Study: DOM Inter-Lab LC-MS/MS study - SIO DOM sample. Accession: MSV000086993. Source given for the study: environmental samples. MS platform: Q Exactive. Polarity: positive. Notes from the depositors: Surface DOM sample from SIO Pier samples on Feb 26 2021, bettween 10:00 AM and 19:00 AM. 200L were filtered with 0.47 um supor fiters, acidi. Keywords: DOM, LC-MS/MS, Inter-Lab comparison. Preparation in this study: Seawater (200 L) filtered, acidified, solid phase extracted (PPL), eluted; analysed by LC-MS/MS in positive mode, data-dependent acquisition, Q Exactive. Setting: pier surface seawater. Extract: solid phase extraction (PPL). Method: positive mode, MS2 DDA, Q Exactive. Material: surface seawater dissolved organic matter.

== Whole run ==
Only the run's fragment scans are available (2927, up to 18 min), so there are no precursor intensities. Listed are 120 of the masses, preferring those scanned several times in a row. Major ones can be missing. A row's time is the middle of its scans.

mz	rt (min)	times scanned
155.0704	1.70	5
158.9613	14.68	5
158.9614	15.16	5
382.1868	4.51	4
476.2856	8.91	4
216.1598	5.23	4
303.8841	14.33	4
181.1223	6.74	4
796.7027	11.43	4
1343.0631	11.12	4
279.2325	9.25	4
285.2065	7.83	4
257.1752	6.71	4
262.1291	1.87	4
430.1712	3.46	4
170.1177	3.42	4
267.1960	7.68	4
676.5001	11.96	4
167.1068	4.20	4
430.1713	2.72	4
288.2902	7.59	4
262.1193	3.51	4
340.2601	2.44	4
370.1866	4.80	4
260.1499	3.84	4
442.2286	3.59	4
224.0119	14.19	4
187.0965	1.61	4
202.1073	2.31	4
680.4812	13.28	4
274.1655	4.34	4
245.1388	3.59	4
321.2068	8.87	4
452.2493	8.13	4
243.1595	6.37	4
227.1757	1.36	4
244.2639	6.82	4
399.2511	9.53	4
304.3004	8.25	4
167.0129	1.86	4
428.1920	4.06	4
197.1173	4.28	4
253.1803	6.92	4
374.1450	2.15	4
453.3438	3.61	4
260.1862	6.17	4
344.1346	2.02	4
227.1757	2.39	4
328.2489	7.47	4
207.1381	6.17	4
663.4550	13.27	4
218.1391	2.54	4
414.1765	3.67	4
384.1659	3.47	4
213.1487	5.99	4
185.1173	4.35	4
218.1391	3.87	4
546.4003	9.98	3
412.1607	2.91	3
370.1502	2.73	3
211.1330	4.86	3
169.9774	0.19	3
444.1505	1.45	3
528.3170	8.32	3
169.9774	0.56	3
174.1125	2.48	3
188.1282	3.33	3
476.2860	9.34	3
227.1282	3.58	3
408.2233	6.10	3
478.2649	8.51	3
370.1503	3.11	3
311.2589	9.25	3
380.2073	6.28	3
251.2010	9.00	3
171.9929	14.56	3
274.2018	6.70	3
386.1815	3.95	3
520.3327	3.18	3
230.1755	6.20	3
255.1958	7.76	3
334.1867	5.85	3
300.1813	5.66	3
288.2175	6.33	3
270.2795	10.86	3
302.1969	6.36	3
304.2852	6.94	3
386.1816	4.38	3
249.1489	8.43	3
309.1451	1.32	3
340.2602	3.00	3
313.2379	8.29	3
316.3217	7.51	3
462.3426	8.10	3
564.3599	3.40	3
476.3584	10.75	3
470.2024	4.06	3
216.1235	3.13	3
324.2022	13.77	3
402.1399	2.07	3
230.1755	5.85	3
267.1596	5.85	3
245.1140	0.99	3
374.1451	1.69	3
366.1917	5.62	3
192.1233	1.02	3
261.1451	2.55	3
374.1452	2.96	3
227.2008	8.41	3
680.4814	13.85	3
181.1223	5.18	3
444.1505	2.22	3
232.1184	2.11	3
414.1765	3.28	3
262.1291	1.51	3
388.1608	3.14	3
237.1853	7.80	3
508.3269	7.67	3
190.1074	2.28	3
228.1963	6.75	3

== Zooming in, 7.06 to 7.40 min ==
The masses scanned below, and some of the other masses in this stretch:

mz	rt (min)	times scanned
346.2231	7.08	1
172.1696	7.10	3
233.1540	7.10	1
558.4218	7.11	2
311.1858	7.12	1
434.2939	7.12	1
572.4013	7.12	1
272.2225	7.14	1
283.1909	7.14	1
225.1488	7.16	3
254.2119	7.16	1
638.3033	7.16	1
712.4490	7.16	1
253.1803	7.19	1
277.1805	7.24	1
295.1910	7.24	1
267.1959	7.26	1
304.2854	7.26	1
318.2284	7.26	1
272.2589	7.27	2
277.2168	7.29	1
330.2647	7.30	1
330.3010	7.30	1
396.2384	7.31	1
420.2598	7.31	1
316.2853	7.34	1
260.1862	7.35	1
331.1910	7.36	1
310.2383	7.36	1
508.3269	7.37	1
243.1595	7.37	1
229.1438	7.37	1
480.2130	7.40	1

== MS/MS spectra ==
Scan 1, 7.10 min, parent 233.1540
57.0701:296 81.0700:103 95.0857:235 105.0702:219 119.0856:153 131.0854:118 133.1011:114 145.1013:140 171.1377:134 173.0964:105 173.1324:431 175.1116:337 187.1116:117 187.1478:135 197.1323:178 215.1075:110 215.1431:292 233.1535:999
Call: Composition C15H21O2+; not identified further. Confidence 1.00.
Assigned peaks: 57.0701 C4H9+; 81.0700 C6H9+; 95.0857 C7H11+; 105.0702 C8H9+; 119.0856 C9H11+; 131.0854 C10H11+; 133.1011 C10H13+; 145.1013 C11H13+; 173.0964 C12H13O+; 173.1324 C13H17+; 175.1116 C12H15O+; 187.1116 C13H15O+; 187.1478 C14H19+; 197.1323 C15H17+; 215.1431 C15H19O+; 233.1535 precursor

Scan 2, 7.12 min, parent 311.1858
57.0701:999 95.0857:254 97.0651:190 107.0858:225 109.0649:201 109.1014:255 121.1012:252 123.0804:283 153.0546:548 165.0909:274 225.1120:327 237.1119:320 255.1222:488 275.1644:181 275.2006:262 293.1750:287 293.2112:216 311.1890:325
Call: Composition C17H27O5+; not identified further. Confidence 0.98.
Assigned peaks: 57.0701 C4H9+; 95.0857 C7H11+; 97.0651 C6H9O+; 107.0858 C8H11+; 109.0649 C7H9O+; 109.1014 C8H13+; 153.0546 C8H9O3+; 165.0909 C10H13O2+; 225.1120 C12H17O4+; 237.1119 C13H17O4+; 255.1222 C13H19O5+; 275.1644 C17H23O3+; 293.1750 C17H25O4+; 311.1890 precursor

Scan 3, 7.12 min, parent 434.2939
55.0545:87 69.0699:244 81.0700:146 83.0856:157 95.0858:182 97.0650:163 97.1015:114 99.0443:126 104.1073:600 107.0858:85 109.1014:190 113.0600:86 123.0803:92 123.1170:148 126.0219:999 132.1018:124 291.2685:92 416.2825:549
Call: Tentatively the lipid FA 20:1;O amide of taurine (C22H43NO5S, [M+H]+). Confidence 0.74.
Assigned peaks: 55.0545 C4H7+; 69.0699 C5H9+; 81.0700 C6H9+; 83.0856 C6H11+; 95.0858 C7H11+; 97.0650 C6H9O+; 97.1015 C7H13+; 99.0443 C5H7O2+; 104.1073 C5H14NO+; 107.0858 C8H11+; 109.1014 C8H13+; 113.0600 C6H9O2+; 123.1170 C9H15+; 126.0219 C2H8NO3S+; 132.1018 C6H14NO2+; 291.2685 C20H35O+; 416.2825 C22H42NO4S+

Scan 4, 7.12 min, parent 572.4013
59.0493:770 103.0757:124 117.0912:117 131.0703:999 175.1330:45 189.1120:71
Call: Likely formula C27H54O11 ([M+NH4]+, ion C27H58NO11+). Confidence 0.97.
Assigned peaks: 59.0493 C3H7O+; 103.0757 C5H11O2+; 117.0912 C6H13O2+; 131.0703 C6H11O3+; 175.1330 C9H19O3+; 189.1120 C9H17O4+
Ranked candidates for C27H54O11 [M+NH4]+: CC(O)COC(C)COC(C)COC(C)COC(C)COC(C)COC(C)COC(C)COC(C)C(=O)O (in silico) 10%; CC(O)COC(C)COC(C)COC(C)C(=O)OC(C)COC(C)COC(C)COC(C)COC(C)CO 8%; CC(O)COC(C)COC(C)COC(C)COC(C)COC(C)COC(C)COC(C)COCCC(=O)O 7%; other 75%

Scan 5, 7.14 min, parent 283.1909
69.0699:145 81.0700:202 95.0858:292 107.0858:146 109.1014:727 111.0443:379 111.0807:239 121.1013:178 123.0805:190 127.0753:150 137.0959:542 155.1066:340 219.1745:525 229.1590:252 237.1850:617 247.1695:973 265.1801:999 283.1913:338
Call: Composition C16H27O4+; not identified further. Confidence 0.99.
Assigned peaks: 69.0699 C5H9+; 81.0700 C6H9+; 95.0858 C7H11+; 107.0858 C8H11+; 109.1014 C8H13+; 111.0443 C6H7O2+; 111.0807 C7H11O+; 127.0753 C7H11O2+; 137.0959 C9H13O+; 155.1066 C9H15O2+; 219.1745 C15H23O+; 229.1590 C16H21O+; 237.1850 C15H25O2+; 247.1695 C16H23O2+; 265.1801 C16H25O3+; 283.1913 precursor

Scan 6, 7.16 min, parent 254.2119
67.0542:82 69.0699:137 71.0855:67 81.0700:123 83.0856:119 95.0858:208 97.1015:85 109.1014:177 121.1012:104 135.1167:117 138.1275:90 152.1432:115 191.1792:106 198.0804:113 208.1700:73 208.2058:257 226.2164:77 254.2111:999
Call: Composition C15H28NO2+; not identified further. Confidence 0.99.
Assigned peaks: 67.0542 C5H7+; 69.0699 C5H9+; 71.0855 C5H11+; 81.0700 C6H9+; 83.0856 C6H11+; 95.0858 C7H11+; 97.1015 C7H13+; 109.1014 C8H13+; 135.1167 C10H15+; 138.1275 C9H16N+; 152.1432 C10H18N+; 191.1792 C14H23+; 208.1700 C13H22NO+; 208.2058 C14H26N+; 226.2164 C14H28NO+; 254.2111 precursor

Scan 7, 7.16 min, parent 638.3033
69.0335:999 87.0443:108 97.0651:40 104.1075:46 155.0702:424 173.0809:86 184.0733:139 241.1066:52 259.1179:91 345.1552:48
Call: [M+NH4]+ of C28H44O15, probably CC(O)CC(=O)OC(C)CC(=O)OC(C)CC(=O)OC(C)CC(=O)OC(C)CC(=O)OC(C)CC(=O)OC(C)CC(=O)O. Confidence 0.75.
Assigned peaks: 69.0335 C4H5O+; 87.0443 C4H7O2+; 97.0651 C6H9O+; 155.0702 C8H11O3+; 173.0809 C8H13O4+; 241.1066 C12H17O5+; 259.1179 C12H19O6+; 345.1552 C16H25O8+
Ranked candidates for C28H44O15 [M+NH4]+: CC(O)CC(=O)OC(C)CC(=O)OC(C)CC(=O)OC(C)CC(=O)OC(C)CC(=O)OC(C)CC(=O)OC(C)CC(=O)O 75%; other 25%

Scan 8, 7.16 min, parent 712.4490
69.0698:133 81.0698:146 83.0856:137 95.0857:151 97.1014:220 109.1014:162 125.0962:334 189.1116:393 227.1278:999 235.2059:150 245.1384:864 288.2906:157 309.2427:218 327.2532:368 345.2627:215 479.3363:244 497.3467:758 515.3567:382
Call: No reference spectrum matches. Formula: undetermined. Fragments with one fitting formula: 125.0962 C8H13O+, 109.1014 C8H13+, 97.1014 C7H13+, 95.0857 C7H11+, 83.0856 C6H11+, 81.0698 C6H9+, 69.0698 C5H9+.

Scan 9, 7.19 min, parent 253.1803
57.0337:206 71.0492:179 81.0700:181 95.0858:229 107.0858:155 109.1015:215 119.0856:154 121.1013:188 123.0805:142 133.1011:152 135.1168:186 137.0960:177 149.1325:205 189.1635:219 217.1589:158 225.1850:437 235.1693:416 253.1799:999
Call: Composition C15H25O3+; not identified further. Confidence 1.00.
Assigned peaks: 57.0337 C3H5O+; 71.0492 C4H7O+; 81.0700 C6H9+; 95.0858 C7H11+; 107.0858 C8H11+; 109.1015 C8H13+; 119.0856 C9H11+; 133.1011 C10H13+; 135.1168 C10H15+; 137.0960 C9H13O+; 149.1325 C11H17+; 189.1635 C14H21+; 217.1589 C15H21O+; 225.1850 C14H25O2+; 235.1693 C15H23O2+; 253.1799 precursor

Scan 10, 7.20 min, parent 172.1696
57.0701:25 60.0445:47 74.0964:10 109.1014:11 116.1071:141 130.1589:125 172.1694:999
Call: Composition C10H22NO+; not identified further. Confidence 1.00.
Assigned peaks: 57.0701 C4H9+; 60.0445 C2H6NO+; 74.0964 C4H12N+; 109.1014 C8H13+; 116.1071 C6H14NO+; 130.1589 C8H20N+; 172.1694 precursor

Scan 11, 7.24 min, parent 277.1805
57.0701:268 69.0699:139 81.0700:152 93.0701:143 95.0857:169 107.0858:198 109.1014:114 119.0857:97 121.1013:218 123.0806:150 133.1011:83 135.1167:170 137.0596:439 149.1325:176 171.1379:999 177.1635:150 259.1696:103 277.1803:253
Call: Composition C17H25O3+; not identified further. Confidence 0.99.
Assigned peaks: 57.0701 C4H9+; 69.0699 C5H9+; 81.0700 C6H9+; 93.0701 C7H9+; 95.0857 C7H11+; 107.0858 C8H11+; 109.1014 C8H13+; 119.0857 C9H11+; 133.1011 C10H13+; 135.1167 C10H15+; 137.0596 C8H9O2+; 149.1325 C11H17+; 171.1379 C10H19O2+; 177.1635 C13H21+; 259.1696 C17H23O2+; 277.1803 precursor

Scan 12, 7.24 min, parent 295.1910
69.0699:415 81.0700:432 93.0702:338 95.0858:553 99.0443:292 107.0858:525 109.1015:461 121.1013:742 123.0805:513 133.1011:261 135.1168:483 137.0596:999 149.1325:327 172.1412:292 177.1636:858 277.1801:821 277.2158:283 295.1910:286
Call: Composition C17H27O4+; not identified further. Confidence 0.99.
Assigned peaks: 69.0699 C5H9+; 81.0700 C6H9+; 93.0702 C7H9+; 95.0858 C7H11+; 99.0443 C5H7O2+; 107.0858 C8H11+; 109.1015 C8H13+; 133.1011 C10H13+; 135.1168 C10H15+; 137.0596 C8H9O2+; 149.1325 C11H17+; 177.1636 C13H21+; 277.1801 C17H25O3+; 295.1910 precursor

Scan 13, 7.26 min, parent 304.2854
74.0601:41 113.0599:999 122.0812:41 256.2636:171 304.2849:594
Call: Composition C17H38NO3+; not identified further. Confidence 0.99. Likely class: Organonitrogen compounds.
Assigned peaks: 74.0601 C3H8NO+; 113.0599 C6H9O2+; 122.0812 C4H12NO3+; 256.2636 C16H34NO+; 304.2849 precursor

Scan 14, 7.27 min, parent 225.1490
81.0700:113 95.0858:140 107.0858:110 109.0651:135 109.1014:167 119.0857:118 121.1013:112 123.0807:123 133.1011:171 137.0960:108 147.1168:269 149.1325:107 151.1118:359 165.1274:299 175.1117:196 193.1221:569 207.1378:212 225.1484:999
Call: Composition C13H21O3+; not identified further. Confidence 1.00.
Assigned peaks: 81.0700 C6H9+; 95.0858 C7H11+; 107.0858 C8H11+; 109.0651 C7H9O+; 109.1014 C8H13+; 119.0857 C9H11+; 133.1011 C10H13+; 137.0960 C9H13O+; 147.1168 C11H15+; 149.1325 C11H17+; 151.1118 C10H15O+; 165.1274 C11H17O+; 175.1117 C12H15O+; 193.1221 C12H17O2+; 207.1378 C13H19O2+; 225.1484 precursor
Ranked candidates for C13H20O3 [M+H]+: Methyl jasmonate, CCC=CCC1C(=O)CCC1CC(=O)OC 19%; other 81%

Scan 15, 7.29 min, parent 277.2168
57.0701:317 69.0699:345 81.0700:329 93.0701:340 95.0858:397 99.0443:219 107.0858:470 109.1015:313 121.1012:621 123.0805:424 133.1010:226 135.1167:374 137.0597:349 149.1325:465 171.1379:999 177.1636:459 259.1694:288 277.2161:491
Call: Composition C18H29O2+; not identified further. Confidence 1.00.
Assigned peaks: 57.0701 C4H9+; 69.0699 C5H9+; 81.0700 C6H9+; 93.0701 C7H9+; 95.0858 C7H11+; 99.0443 C5H7O2+; 107.0858 C8H11+; 109.1015 C8H13+; 133.1010 C10H13+; 135.1167 C10H15+; 137.0597 C8H9O2+; 149.1325 C11H17+; 171.1379 C10H19O2+; 177.1636 C13H21+; 277.2161 precursor

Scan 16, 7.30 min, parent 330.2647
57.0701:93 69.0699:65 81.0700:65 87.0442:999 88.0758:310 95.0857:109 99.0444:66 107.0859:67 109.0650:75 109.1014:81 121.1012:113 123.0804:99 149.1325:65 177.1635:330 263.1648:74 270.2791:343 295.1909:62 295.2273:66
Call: Composition C18H36NO4+; not identified further. Confidence 0.96.
Assigned peaks: 57.0701 C4H9+; 69.0699 C5H9+; 81.0700 C6H9+; 87.0442 C4H7O2+; 95.0857 C7H11+; 99.0444 C5H7O2+; 107.0859 C8H11+; 109.0650 C7H9O+; 109.1014 C8H13+; 149.1325 C11H17+; 177.1635 C13H21+; 295.2273 C18H31O3+

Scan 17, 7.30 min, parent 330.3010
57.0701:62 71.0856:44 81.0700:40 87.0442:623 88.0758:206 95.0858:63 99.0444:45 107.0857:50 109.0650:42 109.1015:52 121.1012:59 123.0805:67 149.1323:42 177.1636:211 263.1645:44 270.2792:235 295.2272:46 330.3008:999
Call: Composition C19H40NO3+; not identified further. Confidence 0.99.
Assigned peaks: 57.0701 C4H9+; 71.0856 C5H11+; 81.0700 C6H9+; 87.0442 C4H7O2+; 88.0758 C4H10NO+; 95.0858 C7H11+; 99.0444 C5H7O2+; 107.0857 C8H11+; 109.0650 C7H9O+; 109.1015 C8H13+; 149.1323 C11H17+; 177.1636 C13H21+; 270.2792 C17H36NO+; 330.3008 precursor

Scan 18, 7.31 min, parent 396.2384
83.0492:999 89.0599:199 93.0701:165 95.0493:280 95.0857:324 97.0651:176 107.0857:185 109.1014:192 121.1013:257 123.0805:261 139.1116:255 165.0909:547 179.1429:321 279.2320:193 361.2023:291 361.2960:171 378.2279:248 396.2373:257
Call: Composition C21H34NO6+; not identified further. Confidence 1.00.
Assigned peaks: 83.0492 C5H7O+; 93.0701 C7H9+; 95.0493 C6H7O+; 95.0857 C7H11+; 97.0651 C6H9O+; 107.0857 C8H11+; 109.1014 C8H13+; 139.1116 C9H15O+; 165.0909 C10H13O2+; 179.1429 C12H19O+; 279.2320 C18H31O2+; 361.2023 C21H29O5+; 378.2279 C21H32NO5+; 396.2373 precursor

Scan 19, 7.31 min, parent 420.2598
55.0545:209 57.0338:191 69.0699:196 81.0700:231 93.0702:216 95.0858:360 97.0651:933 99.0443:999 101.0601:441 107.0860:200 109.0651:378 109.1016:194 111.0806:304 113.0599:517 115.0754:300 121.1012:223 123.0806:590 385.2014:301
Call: Likely formula C20H34O8 ([M+NH4]+, ion C20H38NO8+). Confidence 0.92.
Assigned peaks: 55.0545 C4H7+; 57.0338 C3H5O+; 69.0699 C5H9+; 81.0700 C6H9+; 93.0702 C7H9+; 95.0858 C7H11+; 97.0651 C6H9O+; 99.0443 C5H7O2+; 101.0601 C5H9O2+; 107.0860 C8H11+; 109.0651 C7H9O+; 109.1016 C8H13+; 111.0806 C7H11O+; 113.0599 C6H9O2+; 115.0754 C6H11O2+

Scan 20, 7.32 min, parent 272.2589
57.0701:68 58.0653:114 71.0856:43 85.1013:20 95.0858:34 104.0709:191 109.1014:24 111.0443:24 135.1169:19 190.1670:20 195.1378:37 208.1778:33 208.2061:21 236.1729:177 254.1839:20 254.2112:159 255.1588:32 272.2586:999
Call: Likely formula C16H33NO2 ([M+H]+, ion C16H34NO2+). Confidence 0.77.
Assigned peaks: 57.0701 C4H9+; 58.0653 C3H8N+; 71.0856 C5H11+; 85.1013 C6H13+; 95.0858 C7H11+; 104.0709 C4H10NO2+; 109.1014 C8H13+; 135.1169 C10H15+; 208.2061 C14H26N+; 272.2586 precursor
Ranked candidates for C16H33NO2 [M+H]+: 2-(Dodecyldimethylammonio)acetate, CCCCCCCCCCCC[N+](C)(C)CC(=O)[O-] 23%; other 77%

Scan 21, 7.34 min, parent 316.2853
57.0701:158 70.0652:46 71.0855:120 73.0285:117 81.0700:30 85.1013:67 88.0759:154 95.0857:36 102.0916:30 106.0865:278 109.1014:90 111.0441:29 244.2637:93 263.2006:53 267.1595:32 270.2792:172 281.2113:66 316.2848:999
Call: Composition C18H38NO3+; not identified further. Confidence 0.96.
Assigned peaks: 57.0701 C4H9+; 70.0652 C4H8N+; 71.0855 C5H11+; 73.0285 C3H5O2+; 81.0700 C6H9+; 85.1013 C6H13+; 88.0759 C4H10NO+; 95.0857 C7H11+; 102.0916 C5H12NO+; 106.0865 C4H12NO2+; 109.1014 C8H13+; 111.0441 C6H7O2+; 244.2637 C15H34NO+; 270.2792 C17H36NO+; 316.2848 precursor

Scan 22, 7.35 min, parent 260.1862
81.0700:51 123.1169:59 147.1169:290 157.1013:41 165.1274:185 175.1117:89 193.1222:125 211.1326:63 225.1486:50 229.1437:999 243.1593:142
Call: Composition C13H26NO4+; not identified further. Confidence 1.00.
Assigned peaks: 81.0700 C6H9+; 123.1169 C9H15+; 147.1169 C11H15+; 157.1013 C12H13+; 165.1274 C11H17O+; 175.1117 C12H15O+; 193.1222 C12H17O2+; 211.1326 C12H19O3+; 225.1486 C13H21O3+; 229.1437 C12H21O4+; 243.1593 C13H23O4+

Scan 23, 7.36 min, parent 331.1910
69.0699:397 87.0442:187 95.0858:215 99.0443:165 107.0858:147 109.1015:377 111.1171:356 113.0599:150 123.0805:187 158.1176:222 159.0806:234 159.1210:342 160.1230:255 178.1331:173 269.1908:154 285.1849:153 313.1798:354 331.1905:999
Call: Composition C20H27O4+; not identified further. Confidence 0.99.
Assigned peaks: 69.0699 C5H9+; 87.0442 C4H7O2+; 95.0858 C7H11+; 99.0443 C5H7O2+; 107.0858 C8H11+; 109.1015 C8H13+; 111.1171 C8H15+; 113.0599 C6H9O2+; 159.0806 C11H11O+; 269.1908 C19H25O+; 285.1849 C19H25O2+; 313.1798 C20H25O3+; 331.1905 precursor

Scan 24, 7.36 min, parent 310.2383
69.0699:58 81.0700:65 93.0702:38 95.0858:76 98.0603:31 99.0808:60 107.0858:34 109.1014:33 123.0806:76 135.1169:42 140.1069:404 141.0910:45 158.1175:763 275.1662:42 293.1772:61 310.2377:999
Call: Composition C18H32NO3+; not identified further. Confidence 0.96.
Assigned peaks: 69.0699 C5H9+; 81.0700 C6H9+; 93.0702 C7H9+; 95.0858 C7H11+; 98.0603 C5H8NO+; 99.0808 C6H11O+; 107.0858 C8H11+; 109.1014 C8H13+; 135.1169 C10H15+; 140.1069 C8H14NO+; 141.0910 C8H13O2+; 158.1175 C8H16NO2+; 310.2377 precursor

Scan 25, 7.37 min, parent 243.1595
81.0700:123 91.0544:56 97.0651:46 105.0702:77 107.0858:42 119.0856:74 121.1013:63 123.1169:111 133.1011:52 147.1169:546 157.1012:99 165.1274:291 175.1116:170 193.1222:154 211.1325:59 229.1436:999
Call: Tentatively the lipid FA 12:2;O2 methyl ester (C13H22O4, [M+H]+). Confidence 0.55.
Assigned peaks: 81.0700 C6H9+; 91.0544 C7H7+; 97.0651 C6H9O+; 105.0702 C8H9+; 107.0858 C8H11+; 119.0856 C9H11+; 123.1169 C9H15+; 133.1011 C10H13+; 147.1169 C11H15+; 157.1012 C12H13+; 165.1274 C11H17O+; 175.1116 C12H15O+; 193.1222 C12H17O2+; 211.1325 C12H19O3+; 229.1436 C12H21O4+

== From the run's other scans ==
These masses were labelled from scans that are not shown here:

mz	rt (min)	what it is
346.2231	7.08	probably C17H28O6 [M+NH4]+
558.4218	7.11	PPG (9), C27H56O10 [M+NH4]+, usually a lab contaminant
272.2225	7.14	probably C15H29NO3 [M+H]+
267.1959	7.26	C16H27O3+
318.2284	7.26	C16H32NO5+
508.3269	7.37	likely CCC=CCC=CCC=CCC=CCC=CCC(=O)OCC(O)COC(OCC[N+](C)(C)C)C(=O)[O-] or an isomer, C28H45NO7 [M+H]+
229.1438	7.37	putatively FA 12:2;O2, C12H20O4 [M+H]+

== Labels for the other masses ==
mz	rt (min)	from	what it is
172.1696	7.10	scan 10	C10H22NO+
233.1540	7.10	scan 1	C15H21O2+
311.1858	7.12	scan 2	C17H27O5+
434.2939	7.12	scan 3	tentatively FA 20:1;O amide of taurine, C22H43NO5S [M+H]+
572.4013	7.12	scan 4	probably C27H54O11 [M+NH4]+
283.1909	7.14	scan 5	C16H27O4+
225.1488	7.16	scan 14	C13H21O3+
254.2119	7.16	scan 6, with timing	probably [M+H-H2O]+ of the molecule that gives 272.2225 (C15H29NO3)
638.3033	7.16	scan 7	likely CC(O)CC(=O)OC(C)CC(=O)OC(C)CC(=O)OC(C)CC(=O)OC(C)CC(=O)OC(C)CC(=O)OC(C)CC(=O)O, C28H44O15 [M+NH4]+, usually a lab contaminant
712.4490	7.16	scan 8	unlabelled
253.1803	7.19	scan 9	C15H25O3+
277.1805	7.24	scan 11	C17H25O3+
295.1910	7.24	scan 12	C17H27O4+
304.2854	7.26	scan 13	C17H38NO3+
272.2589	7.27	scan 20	probably C16H33NO2 [M+H]+
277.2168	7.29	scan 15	C18H29O2+
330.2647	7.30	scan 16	C18H36NO4+
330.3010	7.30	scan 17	C19H40NO3+
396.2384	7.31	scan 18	C21H34NO6+
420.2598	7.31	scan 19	probably C20H34O8 [M+NH4]+
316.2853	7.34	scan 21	C18H38NO3+
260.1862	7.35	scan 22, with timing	probably [M+NH4]+ of the molecule that gives 243.1595 (tentatively FA 12:2;O2 methyl ester)
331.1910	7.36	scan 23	C20H27O4+
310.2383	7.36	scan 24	C18H32NO3+
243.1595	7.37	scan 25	tentatively FA 12:2;O2 methyl ester, C13H22O4 [M+H]+
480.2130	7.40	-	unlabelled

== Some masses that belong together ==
- At 7.14 min, 2 masses probably come from one molecule, C15H29NO3: 272.2225 [M+H]+ and 254.2119 [M+H-H2O]+.
- At 7.37 min, 2 masses probably come from one molecule, tentatively FA 12:2;O2 methyl ester (C13H22O4): 243.1595 [M+H]+ and 260.1862 [M+NH4]+.